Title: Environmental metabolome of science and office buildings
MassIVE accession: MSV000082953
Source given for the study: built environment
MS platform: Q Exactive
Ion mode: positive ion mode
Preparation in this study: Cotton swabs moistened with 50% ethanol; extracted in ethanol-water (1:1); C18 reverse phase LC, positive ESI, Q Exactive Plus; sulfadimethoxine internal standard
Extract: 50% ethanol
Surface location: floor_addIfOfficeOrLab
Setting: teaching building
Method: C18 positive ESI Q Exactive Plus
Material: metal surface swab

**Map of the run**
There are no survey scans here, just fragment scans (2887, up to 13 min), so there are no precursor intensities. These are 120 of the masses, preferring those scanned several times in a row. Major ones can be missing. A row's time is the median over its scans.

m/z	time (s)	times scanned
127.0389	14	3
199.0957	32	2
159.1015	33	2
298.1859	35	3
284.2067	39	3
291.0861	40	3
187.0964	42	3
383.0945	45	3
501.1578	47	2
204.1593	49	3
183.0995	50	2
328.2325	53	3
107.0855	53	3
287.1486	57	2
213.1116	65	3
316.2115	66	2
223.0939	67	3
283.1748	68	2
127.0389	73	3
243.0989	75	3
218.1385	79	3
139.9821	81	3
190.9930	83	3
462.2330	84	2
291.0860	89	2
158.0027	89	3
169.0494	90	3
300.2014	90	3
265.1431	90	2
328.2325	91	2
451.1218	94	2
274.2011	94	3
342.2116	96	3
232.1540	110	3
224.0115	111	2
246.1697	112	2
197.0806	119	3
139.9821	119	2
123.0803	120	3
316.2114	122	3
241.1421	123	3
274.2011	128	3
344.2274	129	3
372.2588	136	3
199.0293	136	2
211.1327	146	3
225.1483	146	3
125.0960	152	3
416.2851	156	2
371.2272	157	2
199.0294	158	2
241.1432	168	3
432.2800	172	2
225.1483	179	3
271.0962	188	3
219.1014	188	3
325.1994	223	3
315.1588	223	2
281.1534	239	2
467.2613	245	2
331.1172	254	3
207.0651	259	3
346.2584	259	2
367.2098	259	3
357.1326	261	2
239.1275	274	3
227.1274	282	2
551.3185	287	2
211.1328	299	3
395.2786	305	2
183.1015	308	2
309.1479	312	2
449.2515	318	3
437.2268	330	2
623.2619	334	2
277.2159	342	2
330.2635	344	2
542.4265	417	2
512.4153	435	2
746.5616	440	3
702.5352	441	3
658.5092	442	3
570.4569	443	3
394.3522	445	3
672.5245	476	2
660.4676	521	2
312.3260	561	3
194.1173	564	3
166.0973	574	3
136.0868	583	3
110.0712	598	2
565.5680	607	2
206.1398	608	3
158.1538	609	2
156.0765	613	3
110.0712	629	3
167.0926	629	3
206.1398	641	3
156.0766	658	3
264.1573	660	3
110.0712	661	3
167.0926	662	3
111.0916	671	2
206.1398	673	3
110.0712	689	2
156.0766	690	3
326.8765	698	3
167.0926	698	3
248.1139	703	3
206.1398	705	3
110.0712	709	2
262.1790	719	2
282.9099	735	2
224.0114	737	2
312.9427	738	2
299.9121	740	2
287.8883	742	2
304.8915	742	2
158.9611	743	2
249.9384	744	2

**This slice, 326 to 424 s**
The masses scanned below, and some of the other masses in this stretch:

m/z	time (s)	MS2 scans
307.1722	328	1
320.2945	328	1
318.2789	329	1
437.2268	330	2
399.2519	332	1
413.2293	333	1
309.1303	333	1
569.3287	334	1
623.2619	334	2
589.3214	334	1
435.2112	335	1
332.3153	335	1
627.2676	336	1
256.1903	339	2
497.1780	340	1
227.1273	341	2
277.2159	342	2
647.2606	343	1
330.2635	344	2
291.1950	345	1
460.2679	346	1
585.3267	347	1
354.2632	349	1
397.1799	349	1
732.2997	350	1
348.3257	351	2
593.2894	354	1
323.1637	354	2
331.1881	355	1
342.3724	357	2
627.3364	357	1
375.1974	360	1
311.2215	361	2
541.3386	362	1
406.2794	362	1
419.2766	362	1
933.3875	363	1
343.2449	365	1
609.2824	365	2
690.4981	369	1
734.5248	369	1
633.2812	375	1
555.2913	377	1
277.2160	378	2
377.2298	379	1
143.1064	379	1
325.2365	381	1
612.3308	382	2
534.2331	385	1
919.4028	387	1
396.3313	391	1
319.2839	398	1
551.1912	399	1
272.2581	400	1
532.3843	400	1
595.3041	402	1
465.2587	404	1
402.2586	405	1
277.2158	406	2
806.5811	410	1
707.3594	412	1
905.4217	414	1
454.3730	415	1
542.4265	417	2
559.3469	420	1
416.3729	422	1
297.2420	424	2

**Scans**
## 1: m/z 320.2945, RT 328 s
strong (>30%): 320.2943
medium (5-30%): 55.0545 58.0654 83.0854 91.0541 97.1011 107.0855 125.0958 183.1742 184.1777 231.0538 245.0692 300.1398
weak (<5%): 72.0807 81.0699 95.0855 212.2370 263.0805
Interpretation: The ion is C21H38NO+. Likely class: Benzene and substituted derivatives.
Possible structures for C21H38NO [M]+ (probability):
  benzyl-(2-hydroxydodecyl)-dimethylazanium, CCCCCCCCCCC(O)C[N+](C)(C)Cc1ccccc1, p=0.26
  benzyl-(12-hydroxydodecyl)-dimethylazanium, C[N+](C)(CCCCCCCCCCCCO)Cc1ccccc1, p=0.10
  other, p=0.64
Assigned peaks:
  m/z 55.0545 C4H7+
  m/z 58.0654 C3H8N+
  m/z 72.0807 C4H10N+
  m/z 81.0699 C6H9+
  m/z 83.0854 C6H11+
  m/z 91.0541 C7H7+
  m/z 95.0855 C7H11+
  m/z 97.1011 C7H13+
  m/z 107.0855 C8H11+
  m/z 125.0958 C8H13O+
  m/z 183.1742 C12H23O+
  m/z 212.2370 C14H30N+
  m/z 320.2943 precursor

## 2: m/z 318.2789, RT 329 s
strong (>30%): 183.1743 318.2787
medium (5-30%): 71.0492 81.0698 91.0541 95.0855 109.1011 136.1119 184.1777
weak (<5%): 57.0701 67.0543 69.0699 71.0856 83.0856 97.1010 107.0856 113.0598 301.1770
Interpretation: The ion is C21H36NO+.
Assigned peaks:
  m/z 57.0701 C4H9+
  m/z 69.0699 C5H9+
  m/z 71.0492 C4H7O+
  m/z 71.0856 C5H11+
  m/z 81.0698 C6H9+
  m/z 83.0856 C6H11+
  m/z 91.0541 C7H7+
  m/z 95.0855 C7H11+
  m/z 97.1010 C7H13+
  m/z 107.0856 C8H11+
  m/z 109.1011 C8H13+
  m/z 136.1119 C9H14N+
  m/z 183.1743 C12H23O+
  m/z 318.2787 precursor

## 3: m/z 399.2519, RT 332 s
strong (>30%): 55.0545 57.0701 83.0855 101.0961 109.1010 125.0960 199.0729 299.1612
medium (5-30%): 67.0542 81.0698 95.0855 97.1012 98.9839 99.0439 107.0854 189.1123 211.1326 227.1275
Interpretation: [M+H]+ of C18H39O7P; a weak lead is Tri(butoxyethyl)phosphate, CCCCOCCOP(=O)(OCCOCCCC)OCCOCCCC or something close to it. This scan alone may not settle the call.
Possible structures for C18H39O7P [M+H]+ (probability):
  Tri(butoxyethyl)phosphate, CCCCOCCOP(=O)(OCCOCCCC)OCCOCCCC, p=0.37
  other, p=0.63
Assigned peaks:
  m/z 55.0545 C4H7+
  m/z 57.0701 C4H9+
  m/z 67.0542 C5H7+
  m/z 81.0698 C6H9+
  m/z 83.0855 C6H11+
  m/z 95.0855 C7H11+
  m/z 97.1012 C7H13+
  m/z 98.9839 H4O4P+
  m/z 99.0439 C5H7O2+
  m/z 101.0961 C6H13O+
  m/z 107.0854 C8H11+
  m/z 109.1010 C8H13+
  m/z 125.0960 C8H13O+
  m/z 189.1123 C9H17O4+
  m/z 199.0729 C6H16O5P+
  m/z 211.1326 C12H19O3+
  m/z 299.1612 C12H28O6P+

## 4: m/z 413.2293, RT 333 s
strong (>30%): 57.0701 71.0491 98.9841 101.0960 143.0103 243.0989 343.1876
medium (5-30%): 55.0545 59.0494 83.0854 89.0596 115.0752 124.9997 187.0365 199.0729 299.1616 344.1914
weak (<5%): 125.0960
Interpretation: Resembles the [M+H]+ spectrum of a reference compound (CCCCOCCOP(=O)(OCCOCCCC)OCCOCCC(C)O, m/z 415.2455); the precursor differs by -H2. Formula C18H37O8P, [M+H]+. Most simply two fewer hydrogens (one more ring or double bond), position undetermined. Treat the relationship as a lead only.
Assigned peaks:
  m/z 55.0545 C4H7+
  m/z 57.0701 C4H9+
  m/z 59.0494 C3H7O+
  m/z 71.0491 C4H7O+
  m/z 83.0854 C6H11+
  m/z 89.0596 C4H9O2+
  m/z 98.9841 H4O4P+
  m/z 101.0960 C6H13O+
  m/z 115.0752 C6H11O2+
  m/z 124.9997 C2H6O4P+
  m/z 143.0103 C2H8O5P+
  m/z 187.0365 C4H12O6P+
  m/z 199.0729 C6H16O5P+
  m/z 243.0989 C8H20O6P+
  m/z 299.1616 C12H28O6P+
  m/z 343.1876 C14H32O7P+ loss of C4H6O

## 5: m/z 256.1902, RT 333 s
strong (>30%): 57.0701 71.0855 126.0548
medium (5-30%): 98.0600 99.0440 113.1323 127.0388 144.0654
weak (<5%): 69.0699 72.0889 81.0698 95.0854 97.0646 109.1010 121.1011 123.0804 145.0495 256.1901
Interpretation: The ion is C14H26NO3+.
Assigned peaks:
  m/z 57.0701 C4H9+
  m/z 71.0855 C5H11+
  m/z 81.0698 C6H9+
  m/z 95.0854 C7H11+
  m/z 98.0600 C5H8NO+
  m/z 99.0440 C5H7O2+
  m/z 113.1323 C8H17+
  m/z 126.0548 C6H8NO2+
  m/z 127.0388 C6H7O3+
  m/z 144.0654 C6H10NO3+
  m/z 256.1901 precursor

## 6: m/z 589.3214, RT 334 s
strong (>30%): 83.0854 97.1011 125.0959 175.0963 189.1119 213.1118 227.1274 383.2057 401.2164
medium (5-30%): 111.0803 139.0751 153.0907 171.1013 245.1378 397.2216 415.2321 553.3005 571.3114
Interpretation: The ion is C29H49O12+.
Assigned peaks:
  m/z 83.0854 C6H11+
  m/z 97.1011 C7H13+
  m/z 111.0803 C7H11O+
  m/z 125.0959 C8H13O+
  m/z 139.0751 C8H11O2+
  m/z 153.0907 C9H13O2+
  m/z 171.1013 C9H15O3+
  m/z 175.0963 C8H15O4+
  m/z 189.1119 C9H17O4+
  m/z 213.1118 C11H17O4+
  m/z 227.1274 C12H19O4+
  m/z 245.1378 C12H21O5+
  m/z 383.2057 C20H31O7+
  m/z 397.2216 C21H33O7+
  m/z 401.2164 C20H33O8+
  m/z 415.2321 C21H35O8+
  m/z 553.3005 C29H45O10+ loss of 2 H2O
  m/z 571.3114 C29H47O11+ loss of H2O

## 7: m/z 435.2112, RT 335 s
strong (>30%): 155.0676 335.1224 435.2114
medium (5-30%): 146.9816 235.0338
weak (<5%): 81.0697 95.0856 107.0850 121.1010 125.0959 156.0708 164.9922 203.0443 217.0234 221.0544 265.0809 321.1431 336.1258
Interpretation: Comes out with scan 4, and together they fit one molecule, C18H37O8P, as [M+H]+ there and [M+Na]+ here. That would make the ion C18H37NaO8P+.
Assigned peaks:
  m/z 146.9816 C2H5NaO4P+
  m/z 155.0676 C6H12NaO3+
  m/z 164.9922 C2H7NaO5P+
  m/z 203.0443 C6H13NaO4P+
  m/z 217.0234 C6H11NaO5P+
  m/z 221.0544 C6H15NaO5P+
  m/z 235.0338 C6H13NaO6P+
  m/z 321.1431 C12H27NaO6P+
  m/z 335.1224 C12H25NaO7P+
  m/z 435.2114 precursor

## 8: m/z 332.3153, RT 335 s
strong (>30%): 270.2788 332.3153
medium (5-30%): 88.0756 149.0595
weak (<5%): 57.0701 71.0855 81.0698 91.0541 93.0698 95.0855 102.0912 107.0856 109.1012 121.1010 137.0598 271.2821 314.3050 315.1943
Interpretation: Ion formula probably C19H42NO3+.
Assigned peaks:
  m/z 121.1010 C9H13+
  m/z 270.2788 C17H36NO+ loss of C2H6O2
  m/z 314.3050 C19H40NO2+ loss of H2O
  m/z 332.3153 precursor

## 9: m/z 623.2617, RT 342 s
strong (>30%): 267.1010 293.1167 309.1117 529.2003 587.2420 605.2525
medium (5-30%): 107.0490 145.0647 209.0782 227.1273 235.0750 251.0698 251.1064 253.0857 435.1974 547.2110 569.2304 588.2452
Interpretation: Losses from the precursor: H2O to 605.2525, 2 H2O to 587.2420, 3 H2O to 569.2304. Small ions: 107.0490 C7H7O+.

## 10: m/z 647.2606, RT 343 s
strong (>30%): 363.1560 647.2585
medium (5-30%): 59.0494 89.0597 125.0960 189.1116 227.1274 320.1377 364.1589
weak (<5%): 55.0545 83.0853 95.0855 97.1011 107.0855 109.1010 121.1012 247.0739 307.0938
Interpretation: Small ions: 125.0960 C8H13O+, 121.1012 C9H13+, 109.1010 C8H13+, 107.0855 C8H11+, 97.1011 C7H13+, 95.0855 C7H11+, 89.0597 C4H9O2+, 83.0853 C6H11+, 59.0494 C3H7O+, 55.0545 C4H7+.

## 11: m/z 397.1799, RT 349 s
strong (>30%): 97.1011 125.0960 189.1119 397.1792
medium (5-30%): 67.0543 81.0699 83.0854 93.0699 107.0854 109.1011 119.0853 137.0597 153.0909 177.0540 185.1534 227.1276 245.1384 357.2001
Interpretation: Ion formula probably C22H30NaO3S+. This ion alone may not settle the call.
Assigned peaks:
  m/z 67.0543 C5H7+
  m/z 81.0699 C6H9+
  m/z 83.0854 C6H11+
  m/z 93.0699 C7H9+
  m/z 97.1011 C7H13+
  m/z 107.0854 C8H11+
  m/z 109.1011 C8H13+
  m/z 119.0853 C9H11+
  m/z 125.0960 C8H13O+
  m/z 137.0597 C8H9O2+
  m/z 153.0909 C9H13O2+
  m/z 177.0540 C10H9O3+
  m/z 185.1534 C11H21O2+
  m/z 397.1792 precursor

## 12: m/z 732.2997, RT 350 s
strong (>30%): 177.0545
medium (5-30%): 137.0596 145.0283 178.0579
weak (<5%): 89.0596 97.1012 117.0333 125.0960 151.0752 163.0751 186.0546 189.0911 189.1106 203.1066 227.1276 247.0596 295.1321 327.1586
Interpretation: Tentatively COc1cc(C=CC(=O)OCC(Cc2ccc(O)c(OC)c2)C(COC(=O)C=Cc2ccc(O)c(OC)c2)Cc2ccc(O)c(OC)c2)ccc1O (C40H42O12, [M+NH4]+). Likely class: Dibenzylbutane lignans.
Possible structures for C40H42O12 [M+NH4]+ (probability):
  COc1cc(C=CC(=O)OCC(Cc2ccc(O)c(OC)c2)C(COC(=O)C=Cc2ccc(O)c(OC)c2)Cc2ccc(O)c(OC)c2)ccc1O, p=0.64
  COc1ccc(C=CC(=O)OCC(Cc2ccc(O)c(OC)c2)C(COC(=O)C=Cc2ccc(O)c(OC)c2)Cc2ccc(O)c(OC)c2)cc1O, p=0.07
  other, p=0.29
Assigned peaks:
  m/z 137.0596 C8H9O2+
  m/z 145.0283 C9H5O2+
  m/z 177.0545 C10H9O3+

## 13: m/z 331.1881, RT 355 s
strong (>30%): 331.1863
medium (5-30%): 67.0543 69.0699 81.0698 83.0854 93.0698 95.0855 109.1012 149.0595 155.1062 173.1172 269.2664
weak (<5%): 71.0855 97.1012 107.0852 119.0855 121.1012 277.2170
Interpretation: Ion formula probably C18H28NaO4+.
Possible structures for C18H28O4 [M+Na]+ (probability):
  5-O-Methylembelin, CCCCCCCCCCCC1=C(O)C(=O)C=C(OC)C1=O, p=0.10
  other, p=0.90
Assigned peaks:
  m/z 67.0543 C5H7+
  m/z 69.0699 C5H9+
  m/z 71.0855 C5H11+
  m/z 81.0698 C6H9+
  m/z 83.0854 C6H11+
  m/z 93.0698 C7H9+
  m/z 95.0855 C7H11+
  m/z 97.1012 C7H13+
  m/z 107.0852 C8H11+
  m/z 109.1012 C8H13+
  m/z 119.0855 C9H11+
  m/z 121.1012 C9H13+
  m/z 149.0595 C9H9O2+
  m/z 155.1062 C9H15O2+
  m/z 173.1172 C9H17O3+
  m/z 331.1863 precursor

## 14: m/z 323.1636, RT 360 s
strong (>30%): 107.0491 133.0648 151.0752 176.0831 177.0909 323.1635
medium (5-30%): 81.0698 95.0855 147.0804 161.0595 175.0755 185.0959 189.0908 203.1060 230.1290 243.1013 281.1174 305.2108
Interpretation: Ion formula probably C21H23O3+. This ion alone may not settle the call.
Assigned peaks:
  m/z 81.0698 C6H9+
  m/z 95.0855 C7H11+
  m/z 107.0491 C7H7O+
  m/z 133.0648 C9H9O+
  m/z 147.0804 C10H11O+
  m/z 151.0752 C9H11O2+
  m/z 161.0595 C10H9O2+
  m/z 175.0755 C11H11O2+
  m/z 176.0831 C11H12O2+•
  m/z 177.0909 C11H13O2+
  m/z 185.0959 C13H13O+
  m/z 189.0908 C12H13O2+
  m/z 203.1060 C13H15O2+
  m/z 243.1013 C15H15O3+ loss of C6H8
  m/z 281.1174 C18H17O3+ loss of C3H6
  m/z 323.1635 precursor

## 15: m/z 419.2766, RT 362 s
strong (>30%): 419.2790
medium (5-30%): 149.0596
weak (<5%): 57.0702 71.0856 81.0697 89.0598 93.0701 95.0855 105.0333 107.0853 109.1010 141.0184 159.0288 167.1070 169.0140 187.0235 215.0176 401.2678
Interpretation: Small ions: 167.1070 C10H15O2+, 159.0288 C6H7O5+, 141.0184 C6H5O4+, 109.1010 C8H13+, 107.0853 C8H11+, 95.0855 C7H11+, 93.0701 C7H9+, 89.0598 C4H9O2+, 81.0697 C6H9+, 71.0856 C5H11+, 57.0702 C4H9+.

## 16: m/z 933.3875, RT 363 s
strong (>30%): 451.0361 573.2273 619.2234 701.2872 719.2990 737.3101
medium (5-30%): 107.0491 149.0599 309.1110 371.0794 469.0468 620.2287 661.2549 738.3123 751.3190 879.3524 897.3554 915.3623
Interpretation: Small ions: 107.0491 C7H7O+.

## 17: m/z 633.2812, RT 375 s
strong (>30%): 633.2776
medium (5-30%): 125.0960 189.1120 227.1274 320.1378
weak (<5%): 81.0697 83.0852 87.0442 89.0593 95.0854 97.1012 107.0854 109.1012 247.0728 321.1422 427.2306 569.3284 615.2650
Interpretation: Small ions: 125.0960 C8H13O+, 109.1012 C8H13+, 107.0854 C8H11+, 97.1012 C7H13+, 95.0854 C7H11+, 89.0593 C4H9O2+, 87.0442 C4H7O2+, 83.0852 C6H11+, 81.0697 C6H9+.

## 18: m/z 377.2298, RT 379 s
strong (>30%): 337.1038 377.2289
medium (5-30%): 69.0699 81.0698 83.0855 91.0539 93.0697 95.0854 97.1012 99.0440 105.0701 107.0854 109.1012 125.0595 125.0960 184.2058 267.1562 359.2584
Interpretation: Ion formula probably C20H34NaO5+. This scan alone may not settle the call.
Assigned peaks:
  m/z 69.0699 C5H9+
  m/z 81.0698 C6H9+
  m/z 83.0855 C6H11+
  m/z 91.0539 C7H7+
  m/z 93.0697 C7H9+
  m/z 95.0854 C7H11+
  m/z 97.1012 C7H13+
  m/z 99.0440 C5H7O2+
  m/z 105.0701 C8H9+
  m/z 107.0854 C8H11+
  m/z 109.1012 C8H13+
  m/z 125.0595 C7H9O2+
  m/z 125.0960 C8H13O+
  m/z 267.1562 C13H24NaO4+
  m/z 377.2289 precursor

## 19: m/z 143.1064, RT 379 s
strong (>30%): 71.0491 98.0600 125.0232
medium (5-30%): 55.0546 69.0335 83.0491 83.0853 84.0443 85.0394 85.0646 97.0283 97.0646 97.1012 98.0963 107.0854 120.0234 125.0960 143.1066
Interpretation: The ion is C8H15O2+.
Assigned peaks:
  m/z 55.0546 C4H7+ loss of C4H8O2
  m/z 69.0335 C4H5O+ loss of C4H10O
  m/z 71.0491 C4H7O+ loss of C4H8O
  m/z 83.0491 C5H7O+ loss of C3H8O
  m/z 83.0853 C6H11+ loss of C2H4O2
  m/z 85.0646 C5H9O+ loss of C3H6O
  m/z 97.0646 C6H9O+ loss of C2H6O
  m/z 97.1012 C7H13+ loss of CH2O2
  m/z 107.0854 C8H11+ loss of 2 H2O
  m/z 125.0960 C8H13O+ loss of H2O
  m/z 143.1066 precursor

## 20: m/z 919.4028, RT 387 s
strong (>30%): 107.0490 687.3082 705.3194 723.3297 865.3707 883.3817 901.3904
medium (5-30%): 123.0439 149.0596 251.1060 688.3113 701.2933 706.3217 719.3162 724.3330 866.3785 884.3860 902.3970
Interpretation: Losses from the precursor: H2O to 901.3904, 2 H2O to 883.3817, 3 H2O to 865.3707. Small ions: 123.0439 C7H7O2+, 107.0490 C7H7O+.

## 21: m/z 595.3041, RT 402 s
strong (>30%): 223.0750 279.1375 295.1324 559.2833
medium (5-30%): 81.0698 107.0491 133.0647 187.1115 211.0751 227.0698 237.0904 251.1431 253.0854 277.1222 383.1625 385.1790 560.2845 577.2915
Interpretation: Ranked ion formulas (unconfirmed): C30H47N2O8S+ 0.68. The first would be C30H46N2O8S as [M+H]+. Under C30H47N2O8S+: assigned ions: 577.2915 C30H45N2O7S+, 559.2833 C30H43N2O6S+, 385.1790 C18H29N2O5S+, 383.1625 C18H27N2O5S+, 251.1431 C18H19O+, 187.1115 C13H15O+, 133.0647 C9H9O+, 107.0491 C7H7O+, 81.0698 C6H9+. Losses from the precursor: 2 H2O to 559.2833.

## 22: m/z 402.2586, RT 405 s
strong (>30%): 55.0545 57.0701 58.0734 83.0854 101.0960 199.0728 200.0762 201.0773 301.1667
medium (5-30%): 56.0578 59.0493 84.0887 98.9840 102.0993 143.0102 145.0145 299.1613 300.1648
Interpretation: Small ions: 101.0960 C6H13O+, 83.0854 C6H11+, 59.0493 C3H7O+, 57.0701 C4H9+, 55.0545 C4H7+.

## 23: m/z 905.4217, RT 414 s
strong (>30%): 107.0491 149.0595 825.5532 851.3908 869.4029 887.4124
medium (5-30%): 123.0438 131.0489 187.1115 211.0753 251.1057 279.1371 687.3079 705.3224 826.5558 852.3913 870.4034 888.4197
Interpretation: Losses from the precursor: H2O to 887.4124, 2 H2O to 869.4029, 3 H2O to 851.3908. Small ions: 123.0438 C7H7O2+, 107.0491 C7H7O+.

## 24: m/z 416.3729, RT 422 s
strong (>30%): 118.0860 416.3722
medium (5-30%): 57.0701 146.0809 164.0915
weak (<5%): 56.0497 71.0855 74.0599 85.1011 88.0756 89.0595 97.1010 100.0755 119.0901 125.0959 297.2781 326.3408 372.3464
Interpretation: Likely formula C24H50NO4 ([M]+, ion C24H50NO4+).
Possible structures for C24H49NO4 [M]+ (probability):
  carboxymethyl-bis(2-hydroxyethyl)-octadecylazanium, CCCCCCCCCCCCCCCCCC[N+](CCO)(CCO)CC(=O)[O-], p=0.18
  other, p=0.82
Assigned peaks:
  m/z 57.0701 C4H9+
  m/z 71.0855 C5H11+
  m/z 74.0599 C3H8NO+
  m/z 85.1011 C6H13+
  m/z 88.0756 C4H10NO+
  m/z 100.0755 C5H10NO+
  m/z 118.0860 C5H12NO2+
  m/z 146.0809 C6H12NO3+
  m/z 164.0915 C6H14NO4+
  m/z 297.2781 C19H37O2+
  m/z 372.3464 C22H46NO3+ loss of C2H4O
  m/z 416.3722 precursor

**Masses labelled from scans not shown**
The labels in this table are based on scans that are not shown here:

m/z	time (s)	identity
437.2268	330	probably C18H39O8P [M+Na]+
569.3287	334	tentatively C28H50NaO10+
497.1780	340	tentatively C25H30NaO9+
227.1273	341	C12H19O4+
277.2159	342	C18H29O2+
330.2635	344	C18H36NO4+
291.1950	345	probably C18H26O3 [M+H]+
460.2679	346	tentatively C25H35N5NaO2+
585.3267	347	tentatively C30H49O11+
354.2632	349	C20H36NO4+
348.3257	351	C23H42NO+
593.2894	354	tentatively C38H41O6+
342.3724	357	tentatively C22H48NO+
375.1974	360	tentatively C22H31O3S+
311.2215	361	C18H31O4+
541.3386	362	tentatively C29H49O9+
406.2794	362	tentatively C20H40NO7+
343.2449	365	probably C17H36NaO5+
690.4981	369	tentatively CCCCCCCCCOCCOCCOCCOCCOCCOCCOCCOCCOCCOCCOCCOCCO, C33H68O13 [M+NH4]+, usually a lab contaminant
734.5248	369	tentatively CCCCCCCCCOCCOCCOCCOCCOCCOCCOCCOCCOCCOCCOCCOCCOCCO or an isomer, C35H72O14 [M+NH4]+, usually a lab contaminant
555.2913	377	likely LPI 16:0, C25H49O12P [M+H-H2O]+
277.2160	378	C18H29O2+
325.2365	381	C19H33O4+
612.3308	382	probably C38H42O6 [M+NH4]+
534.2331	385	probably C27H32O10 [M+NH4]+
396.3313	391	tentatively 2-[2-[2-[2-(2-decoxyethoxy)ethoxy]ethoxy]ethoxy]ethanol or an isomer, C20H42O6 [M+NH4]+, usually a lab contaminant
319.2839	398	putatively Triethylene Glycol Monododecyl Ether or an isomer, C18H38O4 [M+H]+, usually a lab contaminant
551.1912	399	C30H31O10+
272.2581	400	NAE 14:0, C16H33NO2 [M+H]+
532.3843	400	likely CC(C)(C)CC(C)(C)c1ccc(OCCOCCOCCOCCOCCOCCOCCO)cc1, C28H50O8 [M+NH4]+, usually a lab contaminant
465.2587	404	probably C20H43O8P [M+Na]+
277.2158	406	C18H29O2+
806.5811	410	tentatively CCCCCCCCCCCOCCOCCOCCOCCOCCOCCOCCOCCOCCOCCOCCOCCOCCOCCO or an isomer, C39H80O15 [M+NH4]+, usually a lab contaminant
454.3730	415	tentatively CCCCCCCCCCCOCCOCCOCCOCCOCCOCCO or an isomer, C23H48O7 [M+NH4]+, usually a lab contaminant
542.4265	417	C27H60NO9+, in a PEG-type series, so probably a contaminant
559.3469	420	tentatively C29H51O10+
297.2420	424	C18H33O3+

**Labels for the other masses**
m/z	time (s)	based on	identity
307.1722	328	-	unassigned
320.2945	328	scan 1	C21H38NO+
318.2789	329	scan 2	C21H36NO+
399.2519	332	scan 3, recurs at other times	tentatively Tri(butoxyethyl)phosphate or an isomer, C18H39O7P [M+H]+, usually a lab contaminant (perhaps background, or a peak's tail)
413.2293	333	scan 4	probably C18H37O8P [M+H]+
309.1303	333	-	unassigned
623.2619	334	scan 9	unassigned
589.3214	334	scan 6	C29H49O12+
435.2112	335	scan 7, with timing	probably [M+Na]+ of the molecule that gives 413.2293 (C18H37O8P)
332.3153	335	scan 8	tentatively C19H42NO3+
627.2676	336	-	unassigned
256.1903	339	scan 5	C14H26NO3+
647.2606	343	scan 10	unassigned
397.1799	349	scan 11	tentatively C22H30NaO3S+
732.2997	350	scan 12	tentatively COc1cc(C=CC(=O)OCC(Cc2ccc(O)c(OC)c2)C(COC(=O)C=Cc2ccc(O)c(OC)c2)Cc2ccc(O)c(OC)c2)ccc1O, C40H42O12 [M+NH4]+
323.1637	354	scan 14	tentatively C21H23O3+
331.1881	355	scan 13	tentatively C18H28NaO4+
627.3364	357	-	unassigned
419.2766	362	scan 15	unassigned
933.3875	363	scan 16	unassigned
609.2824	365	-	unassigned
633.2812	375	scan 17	unassigned
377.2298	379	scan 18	tentatively C20H34NaO5+
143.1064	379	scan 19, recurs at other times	C8H15O2+ (perhaps background, or a peak's tail)
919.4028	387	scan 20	unassigned
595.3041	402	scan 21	unassigned
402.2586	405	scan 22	unassigned
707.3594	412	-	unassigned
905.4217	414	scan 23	unassigned
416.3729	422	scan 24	probably C24H50NO4 [M]+

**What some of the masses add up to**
- At 333 s, 2 masses probably come from one molecule, C18H37O8P: 413.2293 [M+H]+ and 435.2112 [M+Na]+.